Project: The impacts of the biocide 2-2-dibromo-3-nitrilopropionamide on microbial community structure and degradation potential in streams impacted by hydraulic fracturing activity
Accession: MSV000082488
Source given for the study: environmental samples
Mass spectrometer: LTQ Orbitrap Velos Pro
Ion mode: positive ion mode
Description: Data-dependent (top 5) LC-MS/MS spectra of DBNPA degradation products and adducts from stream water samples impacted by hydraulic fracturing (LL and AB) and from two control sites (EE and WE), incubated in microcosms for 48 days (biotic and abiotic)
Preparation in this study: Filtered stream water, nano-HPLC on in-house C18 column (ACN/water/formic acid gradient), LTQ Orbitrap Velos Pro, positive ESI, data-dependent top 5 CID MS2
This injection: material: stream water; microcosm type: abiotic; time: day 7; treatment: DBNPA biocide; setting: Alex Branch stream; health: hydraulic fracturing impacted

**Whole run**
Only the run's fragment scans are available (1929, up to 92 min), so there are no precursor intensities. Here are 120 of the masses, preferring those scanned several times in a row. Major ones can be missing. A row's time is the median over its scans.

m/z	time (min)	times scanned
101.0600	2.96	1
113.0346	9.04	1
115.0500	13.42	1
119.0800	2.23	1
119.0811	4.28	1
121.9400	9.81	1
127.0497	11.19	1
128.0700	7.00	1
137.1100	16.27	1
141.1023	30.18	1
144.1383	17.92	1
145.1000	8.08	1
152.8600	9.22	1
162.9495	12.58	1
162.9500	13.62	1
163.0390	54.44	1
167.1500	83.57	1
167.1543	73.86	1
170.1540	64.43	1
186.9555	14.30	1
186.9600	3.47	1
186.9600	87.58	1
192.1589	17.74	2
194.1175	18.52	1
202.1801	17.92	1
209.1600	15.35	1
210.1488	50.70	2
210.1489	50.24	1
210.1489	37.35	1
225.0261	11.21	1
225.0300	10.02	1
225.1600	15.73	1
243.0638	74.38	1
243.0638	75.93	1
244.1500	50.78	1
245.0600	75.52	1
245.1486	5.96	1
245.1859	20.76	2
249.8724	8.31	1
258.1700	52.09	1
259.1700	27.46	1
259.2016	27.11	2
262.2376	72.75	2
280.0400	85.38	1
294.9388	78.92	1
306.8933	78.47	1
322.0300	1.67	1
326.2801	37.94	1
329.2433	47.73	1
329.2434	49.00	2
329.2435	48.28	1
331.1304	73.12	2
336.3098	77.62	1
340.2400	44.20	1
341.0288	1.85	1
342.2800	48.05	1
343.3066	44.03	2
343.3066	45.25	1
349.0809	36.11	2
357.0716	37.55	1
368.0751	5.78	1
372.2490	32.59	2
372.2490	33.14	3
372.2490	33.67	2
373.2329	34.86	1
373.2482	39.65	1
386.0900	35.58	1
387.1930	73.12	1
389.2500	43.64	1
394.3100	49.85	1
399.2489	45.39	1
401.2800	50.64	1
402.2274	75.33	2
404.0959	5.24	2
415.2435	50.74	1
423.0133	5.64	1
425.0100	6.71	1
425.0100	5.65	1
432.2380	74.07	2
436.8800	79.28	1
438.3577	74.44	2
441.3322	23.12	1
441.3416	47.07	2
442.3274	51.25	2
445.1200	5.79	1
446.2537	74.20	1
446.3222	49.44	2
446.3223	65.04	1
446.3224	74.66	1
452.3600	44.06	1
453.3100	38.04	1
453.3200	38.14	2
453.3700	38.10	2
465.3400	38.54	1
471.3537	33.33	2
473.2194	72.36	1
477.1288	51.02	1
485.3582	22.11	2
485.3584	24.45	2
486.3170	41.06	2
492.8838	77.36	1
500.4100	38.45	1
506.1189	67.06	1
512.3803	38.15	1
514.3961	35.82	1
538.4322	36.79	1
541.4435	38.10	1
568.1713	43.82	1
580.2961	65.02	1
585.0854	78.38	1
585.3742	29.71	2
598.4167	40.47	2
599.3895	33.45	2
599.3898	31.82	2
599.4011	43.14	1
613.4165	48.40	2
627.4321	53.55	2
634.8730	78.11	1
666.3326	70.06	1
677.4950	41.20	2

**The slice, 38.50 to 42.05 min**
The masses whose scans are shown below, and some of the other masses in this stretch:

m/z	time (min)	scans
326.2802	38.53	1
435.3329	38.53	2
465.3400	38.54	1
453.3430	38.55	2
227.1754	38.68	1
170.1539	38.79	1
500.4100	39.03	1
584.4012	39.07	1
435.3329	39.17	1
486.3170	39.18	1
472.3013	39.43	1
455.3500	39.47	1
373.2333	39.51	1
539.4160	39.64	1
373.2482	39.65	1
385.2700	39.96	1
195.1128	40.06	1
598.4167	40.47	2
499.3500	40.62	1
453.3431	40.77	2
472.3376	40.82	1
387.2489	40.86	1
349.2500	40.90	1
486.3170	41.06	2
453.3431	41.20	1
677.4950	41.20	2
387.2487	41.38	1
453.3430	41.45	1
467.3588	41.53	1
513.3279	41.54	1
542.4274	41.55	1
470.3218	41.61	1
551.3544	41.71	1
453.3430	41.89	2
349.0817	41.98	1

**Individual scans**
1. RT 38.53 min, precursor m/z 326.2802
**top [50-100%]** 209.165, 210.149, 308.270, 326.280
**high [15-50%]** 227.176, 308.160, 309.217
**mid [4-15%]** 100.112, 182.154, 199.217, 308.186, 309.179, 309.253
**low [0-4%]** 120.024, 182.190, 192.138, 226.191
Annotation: The ion is C18H36N3O2+. Confidence 0.99.
Chance of each structure for C18H35N3O2 [M+H]+: 14% O=C1CCCCC(=O)NCCCCCCNCCCCCCN1 (in silico); 86% not listed
Peak formulas, by exact mass: 326.280 precursor; 309.253 C18H33N2O2+; 308.270 C18H34N3O+; 227.176 C12H23N2O2+; 210.149 C12H20NO2+; 209.165 C12H21N2O+; 199.217 C12H27N2+; 182.154 C11H20NO+; 100.112 C6H14N+

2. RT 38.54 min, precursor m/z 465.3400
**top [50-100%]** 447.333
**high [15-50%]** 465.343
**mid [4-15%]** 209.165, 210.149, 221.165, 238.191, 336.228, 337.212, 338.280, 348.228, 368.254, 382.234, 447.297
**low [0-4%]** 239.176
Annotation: Formula candidates: C25H45N4O4+, score 0.15. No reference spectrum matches.

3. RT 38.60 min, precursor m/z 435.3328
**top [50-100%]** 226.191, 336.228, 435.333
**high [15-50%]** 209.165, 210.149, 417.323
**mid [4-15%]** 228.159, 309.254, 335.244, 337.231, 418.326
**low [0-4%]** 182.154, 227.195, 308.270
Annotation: Ion formula probably C24H43N4O3+. Another ion of the same compound would help confirm this. Confidence 0.85.
Peak formulas, by exact mass: 435.333 precursor; 417.323 C24H41N4O2+; 336.228 C18H30N3O3+; 335.244 C18H31N4O2+; 309.254 C18H33N2O2+; 228.159 C12H22NO3+; 226.191 C12H24N3O+; 210.149 C12H20NO2+; 209.165 C12H21N2O+

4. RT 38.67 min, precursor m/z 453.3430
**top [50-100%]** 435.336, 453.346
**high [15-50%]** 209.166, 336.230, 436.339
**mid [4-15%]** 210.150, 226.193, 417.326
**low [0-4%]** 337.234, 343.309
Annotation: The ion is C24H45N4O4+.

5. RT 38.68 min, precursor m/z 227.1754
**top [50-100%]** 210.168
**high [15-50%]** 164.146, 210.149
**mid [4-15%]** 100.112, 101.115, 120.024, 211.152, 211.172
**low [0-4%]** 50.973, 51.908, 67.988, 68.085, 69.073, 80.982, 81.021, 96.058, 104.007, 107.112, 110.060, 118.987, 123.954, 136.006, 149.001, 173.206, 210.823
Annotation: Ion formula probably C12H23N2O2+. Another ion of the same compound would help confirm this. Some main peaks are unassigned, so the spectrum may be mixed.

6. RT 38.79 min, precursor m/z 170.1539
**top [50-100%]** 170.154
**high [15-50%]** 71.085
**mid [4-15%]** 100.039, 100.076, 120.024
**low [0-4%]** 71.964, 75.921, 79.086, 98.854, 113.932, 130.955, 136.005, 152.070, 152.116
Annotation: Ion formula probably C10H20NO+. The call may need more than this one scan. Confidence 0.78.
Peak formulas, by exact mass: 170.154 precursor; 100.076 C5H10NO+; 71.085 C5H11+

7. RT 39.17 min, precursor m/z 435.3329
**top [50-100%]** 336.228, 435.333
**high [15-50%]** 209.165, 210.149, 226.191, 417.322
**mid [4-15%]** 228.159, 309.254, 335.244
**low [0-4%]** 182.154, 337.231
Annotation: Ion formula probably C24H43N4O3+. Possibly formed in the source. Confidence 0.86.
Peak formulas, by exact mass: 435.333 precursor; 417.322 C24H41N4O2+; 336.228 C18H30N3O3+; 335.244 C18H31N4O2+; 309.254 C18H33N2O2+; 228.159 C12H22NO3+; 226.191 C12H24N3O+; 210.149 C12H20NO2+; 209.165 C12H21N2O+

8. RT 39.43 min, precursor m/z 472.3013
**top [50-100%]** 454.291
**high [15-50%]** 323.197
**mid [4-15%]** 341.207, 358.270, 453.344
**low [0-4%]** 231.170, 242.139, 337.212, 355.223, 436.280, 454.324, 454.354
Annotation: Losses from the precursor: H2O to 454.291. Formula candidates: C23H42N3O7+, score 0.53. If right, neutral C23H41N3O7, [M+H]+. Under C23H42N3O7+: assigned ions: 454.291 C23H40N3O6+, 358.270 C18H36N3O4+, 341.207 C17H29N2O5+, 323.197 C17H27N2O4+. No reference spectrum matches.

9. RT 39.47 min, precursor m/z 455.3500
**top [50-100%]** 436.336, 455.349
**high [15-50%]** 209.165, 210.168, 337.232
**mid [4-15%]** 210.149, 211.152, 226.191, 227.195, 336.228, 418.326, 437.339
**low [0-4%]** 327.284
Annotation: Ion formula probably C24H45N4O4+. What was isolated is the M+2 isotope of that ion.

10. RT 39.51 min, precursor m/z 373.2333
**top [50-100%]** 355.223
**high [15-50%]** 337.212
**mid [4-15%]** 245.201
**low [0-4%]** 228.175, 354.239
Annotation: Ion C18H33N2O6+, likely [M+H]+ of C18H32N2O6; structure open. Confidence 0.98.
Chance of each structure for C18H32N2O6 [M+H]+: 23% O=C(O)CCCCC(=O)NCCCCCCNC(=O)CCCCC(=O)O; 13% O=C(O)CCCCCNC(=O)CCCCCNC(=O)CCCCC(=O)O (in silico); 64% not listed
Peak formulas, by exact mass: 355.223 C18H31N2O5+; 337.212 C18H29N2O4+; 245.201 C16H25N2+

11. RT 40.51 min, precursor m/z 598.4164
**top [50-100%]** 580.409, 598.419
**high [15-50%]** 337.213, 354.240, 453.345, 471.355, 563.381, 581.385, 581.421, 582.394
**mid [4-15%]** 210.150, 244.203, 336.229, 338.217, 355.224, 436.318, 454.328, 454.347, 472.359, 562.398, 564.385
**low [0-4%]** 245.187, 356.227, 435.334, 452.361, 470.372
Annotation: Ion C30H56N5O7+, likely [M+H]+ of C30H55N5O7; structure open. Confidence 0.98. Likely class: Fatty Acyls.
Peak formulas, by exact mass: 598.419 precursor; 580.409 C30H54N5O6+; 563.381 C30H51N4O6+; 562.398 C30H52N5O5+; 454.328 C24H44N3O5+; 355.224 C18H31N2O5+; 354.240 C18H32N3O4+; 337.213 C18H29N2O4+; 336.229 C18H30N3O3+; 244.203 C12H26N3O2+; 210.150 C12H20NO2+

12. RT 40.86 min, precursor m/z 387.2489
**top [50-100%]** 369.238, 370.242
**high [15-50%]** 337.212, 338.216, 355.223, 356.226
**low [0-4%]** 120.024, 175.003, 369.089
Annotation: Ion C19H35N2O6+, likely [M+H]+ of C19H34N2O6; structure open. This scan alone may not settle the call. Confidence 0.91.
Chance of each structure for C19H34N2O6 [M+H]+: 12% COC(=O)CCCCC(=O)NCCCCCCNC(=O)CCCCC(=O)O (in silico); 88% not listed
Peak formulas, by exact mass: 369.238 C19H33N2O5+; 355.223 C18H31N2O5+; 337.212 C18H29N2O4+

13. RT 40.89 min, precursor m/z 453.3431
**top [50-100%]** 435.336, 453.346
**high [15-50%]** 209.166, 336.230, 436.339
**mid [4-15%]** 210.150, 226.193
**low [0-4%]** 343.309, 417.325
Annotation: [M+H]+ of C24H44N4O4; best candidate, uncertain: O=C1CCCCC(=O)NCCCCCCNC(=O)CCCCC(=O)NCCCCCCN1. Confidence 0.65. Likely class: Lactams.
Chance of each structure for C24H44N4O4 [M+H]+: 65% O=C1CCCCC(=O)NCCCCCCNC(=O)CCCCC(=O)NCCCCCCN1; 8% O=C1CCCCCNC(=O)CCCCCNC(=O)CCCCCNC(=O)CCCCCN1; 27% not listed
Peak formulas, by exact mass: 453.346 precursor; 435.336 C24H43N4O3+; 210.150 C12H20NO2+; 209.166 C12H21N2O+

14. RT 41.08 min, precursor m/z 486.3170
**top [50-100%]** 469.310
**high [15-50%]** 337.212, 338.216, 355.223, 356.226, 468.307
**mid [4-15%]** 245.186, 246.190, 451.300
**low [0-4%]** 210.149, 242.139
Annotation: The ion is C24H44N3O7+. This scan alone may not settle the call.

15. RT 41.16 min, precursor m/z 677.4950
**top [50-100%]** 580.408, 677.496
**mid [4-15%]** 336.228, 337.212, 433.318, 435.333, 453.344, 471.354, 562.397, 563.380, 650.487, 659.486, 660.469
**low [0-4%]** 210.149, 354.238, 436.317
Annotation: Formula candidates: C35H69N2O10+, score 0.41. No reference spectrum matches.

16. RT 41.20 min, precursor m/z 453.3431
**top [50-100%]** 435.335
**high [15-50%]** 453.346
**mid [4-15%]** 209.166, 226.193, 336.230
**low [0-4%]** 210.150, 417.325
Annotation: [M+H]+ of C24H44N4O4; best candidate, uncertain: O=C1CCCCC(=O)NCCCCCCNC(=O)CCCCC(=O)NCCCCCCN1. Confidence 0.64. Likely class: Lactams.
Chance of each structure for C24H44N4O4 [M+H]+: 64% O=C1CCCCC(=O)NCCCCCCNC(=O)CCCCC(=O)NCCCCCCN1; 8% O=C1CCCCCNC(=O)CCCCCNC(=O)CCCCCNC(=O)CCCCCN1; 28% not listed
Peak formulas, by exact mass: 453.346 precursor; 435.335 C24H43N4O3+; 209.166 C12H21N2O+

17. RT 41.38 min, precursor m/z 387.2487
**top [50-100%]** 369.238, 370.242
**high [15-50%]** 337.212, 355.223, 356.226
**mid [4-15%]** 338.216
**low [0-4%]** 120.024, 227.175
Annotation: Ion C19H35N2O6+, likely [M+H]+ of C19H34N2O6; structure open. This scan alone may not settle the call. Confidence 0.89.
Chance of each structure for C19H34N2O6 [M+H]+: 11% COC(=O)CCCCC(=O)NCCCCCCNC(=O)CCCCC(=O)O (in silico); 89% not listed
Peak formulas, by exact mass: 369.238 C19H33N2O5+; 355.223 C18H31N2O5+; 337.212 C18H29N2O4+

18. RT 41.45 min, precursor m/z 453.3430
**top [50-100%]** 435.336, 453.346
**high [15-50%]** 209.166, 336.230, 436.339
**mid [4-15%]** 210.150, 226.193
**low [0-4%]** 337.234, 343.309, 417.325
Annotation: [M+H]+ of C24H44N4O4; best candidate, uncertain: O=C1CCCCC(=O)NCCCCCCNC(=O)CCCCC(=O)NCCCCCCN1. Confidence 0.65. Likely class: Lactams.
Chance of each structure for C24H44N4O4 [M+H]+: 65% O=C1CCCCC(=O)NCCCCCCNC(=O)CCCCC(=O)NCCCCCCN1; 8% O=C1CCCCCNC(=O)CCCCCNC(=O)CCCCCNC(=O)CCCCCN1; 27% not listed
Peak formulas, by exact mass: 453.346 precursor; 435.336 C24H43N4O3+; 210.150 C12H20NO2+; 209.166 C12H21N2O+

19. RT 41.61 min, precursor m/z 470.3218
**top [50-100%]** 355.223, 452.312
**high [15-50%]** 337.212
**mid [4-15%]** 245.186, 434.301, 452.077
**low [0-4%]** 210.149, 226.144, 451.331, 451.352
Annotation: Ion C24H44N3O6+, likely [M+H]+ of C24H43N3O6; structure open. Confidence 0.87.
Peak formulas, by exact mass: 452.312 C24H42N3O5+; 434.301 C24H40N3O4+; 355.223 C18H31N2O5+; 337.212 C18H29N2O4+; 245.186 C12H25N2O3+

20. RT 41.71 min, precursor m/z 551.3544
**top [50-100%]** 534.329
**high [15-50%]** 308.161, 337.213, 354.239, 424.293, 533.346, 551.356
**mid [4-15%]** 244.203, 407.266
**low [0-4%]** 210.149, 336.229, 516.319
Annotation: Ion formula probably C27H47N6O6+. Confidence 0.55.
Peak formulas, by exact mass: 551.356 precursor; 534.329 C27H44N5O6+; 533.346 C27H45N6O5+; 424.293 C21H38N5O4+; 407.266 C21H35N4O4+; 354.239 C18H32N3O4+; 337.213 C18H29N2O4+; 308.161 C15H22N3O4+; 244.203 C12H26N3O2+

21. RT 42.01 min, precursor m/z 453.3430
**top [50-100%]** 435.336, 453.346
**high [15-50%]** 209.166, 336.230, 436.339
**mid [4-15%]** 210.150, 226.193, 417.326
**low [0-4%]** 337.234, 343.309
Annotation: [M+H]+ of C24H44N4O4; best candidate, uncertain: O=C1CCCCC(=O)NCCCCCCNC(=O)CCCCC(=O)NCCCCCCN1. Confidence 0.65. Likely class: Lactams.
Chance of each structure for C24H44N4O4 [M+H]+: 65% O=C1CCCCC(=O)NCCCCCCNC(=O)CCCCC(=O)NCCCCCCN1; 8% O=C1CCCCCNC(=O)CCCCCNC(=O)CCCCCNC(=O)CCCCCN1; 27% not listed
Peak formulas, by exact mass: 453.346 precursor; 435.336 C24H43N4O3+; 210.150 C12H20NO2+; 209.166 C12H21N2O+

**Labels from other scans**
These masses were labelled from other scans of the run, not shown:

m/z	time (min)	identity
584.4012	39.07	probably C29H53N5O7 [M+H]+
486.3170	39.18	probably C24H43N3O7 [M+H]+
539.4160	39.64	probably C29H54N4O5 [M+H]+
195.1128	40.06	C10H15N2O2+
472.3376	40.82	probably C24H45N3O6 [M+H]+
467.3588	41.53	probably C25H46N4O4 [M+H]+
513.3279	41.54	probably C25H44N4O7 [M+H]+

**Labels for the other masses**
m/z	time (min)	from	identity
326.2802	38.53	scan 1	C18H36N3O2+
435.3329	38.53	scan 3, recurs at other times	tentatively C24H43N4O3+ (perhaps background, or a peak's tail)
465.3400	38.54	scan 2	no label
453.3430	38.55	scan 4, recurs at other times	probably C24H45N4O4+ (perhaps background, or a peak's tail)
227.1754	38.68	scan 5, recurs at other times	tentatively C12H23N2O2+ (the spectrum may be mixed) (perhaps background, or a peak's tail)
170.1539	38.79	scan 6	tentatively C10H20NO+
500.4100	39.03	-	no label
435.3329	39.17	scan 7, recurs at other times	tentatively C24H43N4O3+ (perhaps background, or a peak's tail)
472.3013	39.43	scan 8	no label
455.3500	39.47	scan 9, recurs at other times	perhaps an isotope peak of C24H45N4O4+ (perhaps background, or a peak's tail)
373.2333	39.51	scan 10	probably C18H32N2O6 [M+H]+
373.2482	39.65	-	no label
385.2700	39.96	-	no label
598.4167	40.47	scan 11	probably C30H55N5O7 [M+H]+
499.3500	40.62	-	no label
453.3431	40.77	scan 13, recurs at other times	tentatively O=C1CCCCC(=O)NCCCCCCNC(=O)CCCCC(=O)NCCCCCCN1, C24H44N4O4 [M+H]+, usually a lab contaminant (perhaps background, or a peak's tail)
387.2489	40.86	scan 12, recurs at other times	probably C19H34N2O6 [M+H]+ (perhaps background, or a peak's tail)
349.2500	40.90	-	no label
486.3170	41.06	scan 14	probably C24H44N3O7+
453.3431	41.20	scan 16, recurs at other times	tentatively O=C1CCCCC(=O)NCCCCCCNC(=O)CCCCC(=O)NCCCCCCN1, C24H44N4O4 [M+H]+, usually a lab contaminant (perhaps background, or a peak's tail)
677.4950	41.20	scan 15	no label
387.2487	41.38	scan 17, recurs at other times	probably C19H34N2O6 [M+H]+ (perhaps background, or a peak's tail)
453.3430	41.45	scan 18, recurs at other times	tentatively O=C1CCCCC(=O)NCCCCCCNC(=O)CCCCC(=O)NCCCCCCN1, C24H44N4O4 [M+H]+, usually a lab contaminant (perhaps background, or a peak's tail)
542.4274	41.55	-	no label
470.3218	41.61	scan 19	probably C24H43N3O6 [M+H]+
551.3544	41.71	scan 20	tentatively C27H47N6O6+
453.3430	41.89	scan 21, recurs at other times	tentatively O=C1CCCCC(=O)NCCCCCCNC(=O)CCCCC(=O)NCCCCCCN1, C24H44N4O4 [M+H]+, usually a lab contaminant (perhaps background, or a peak's tail)
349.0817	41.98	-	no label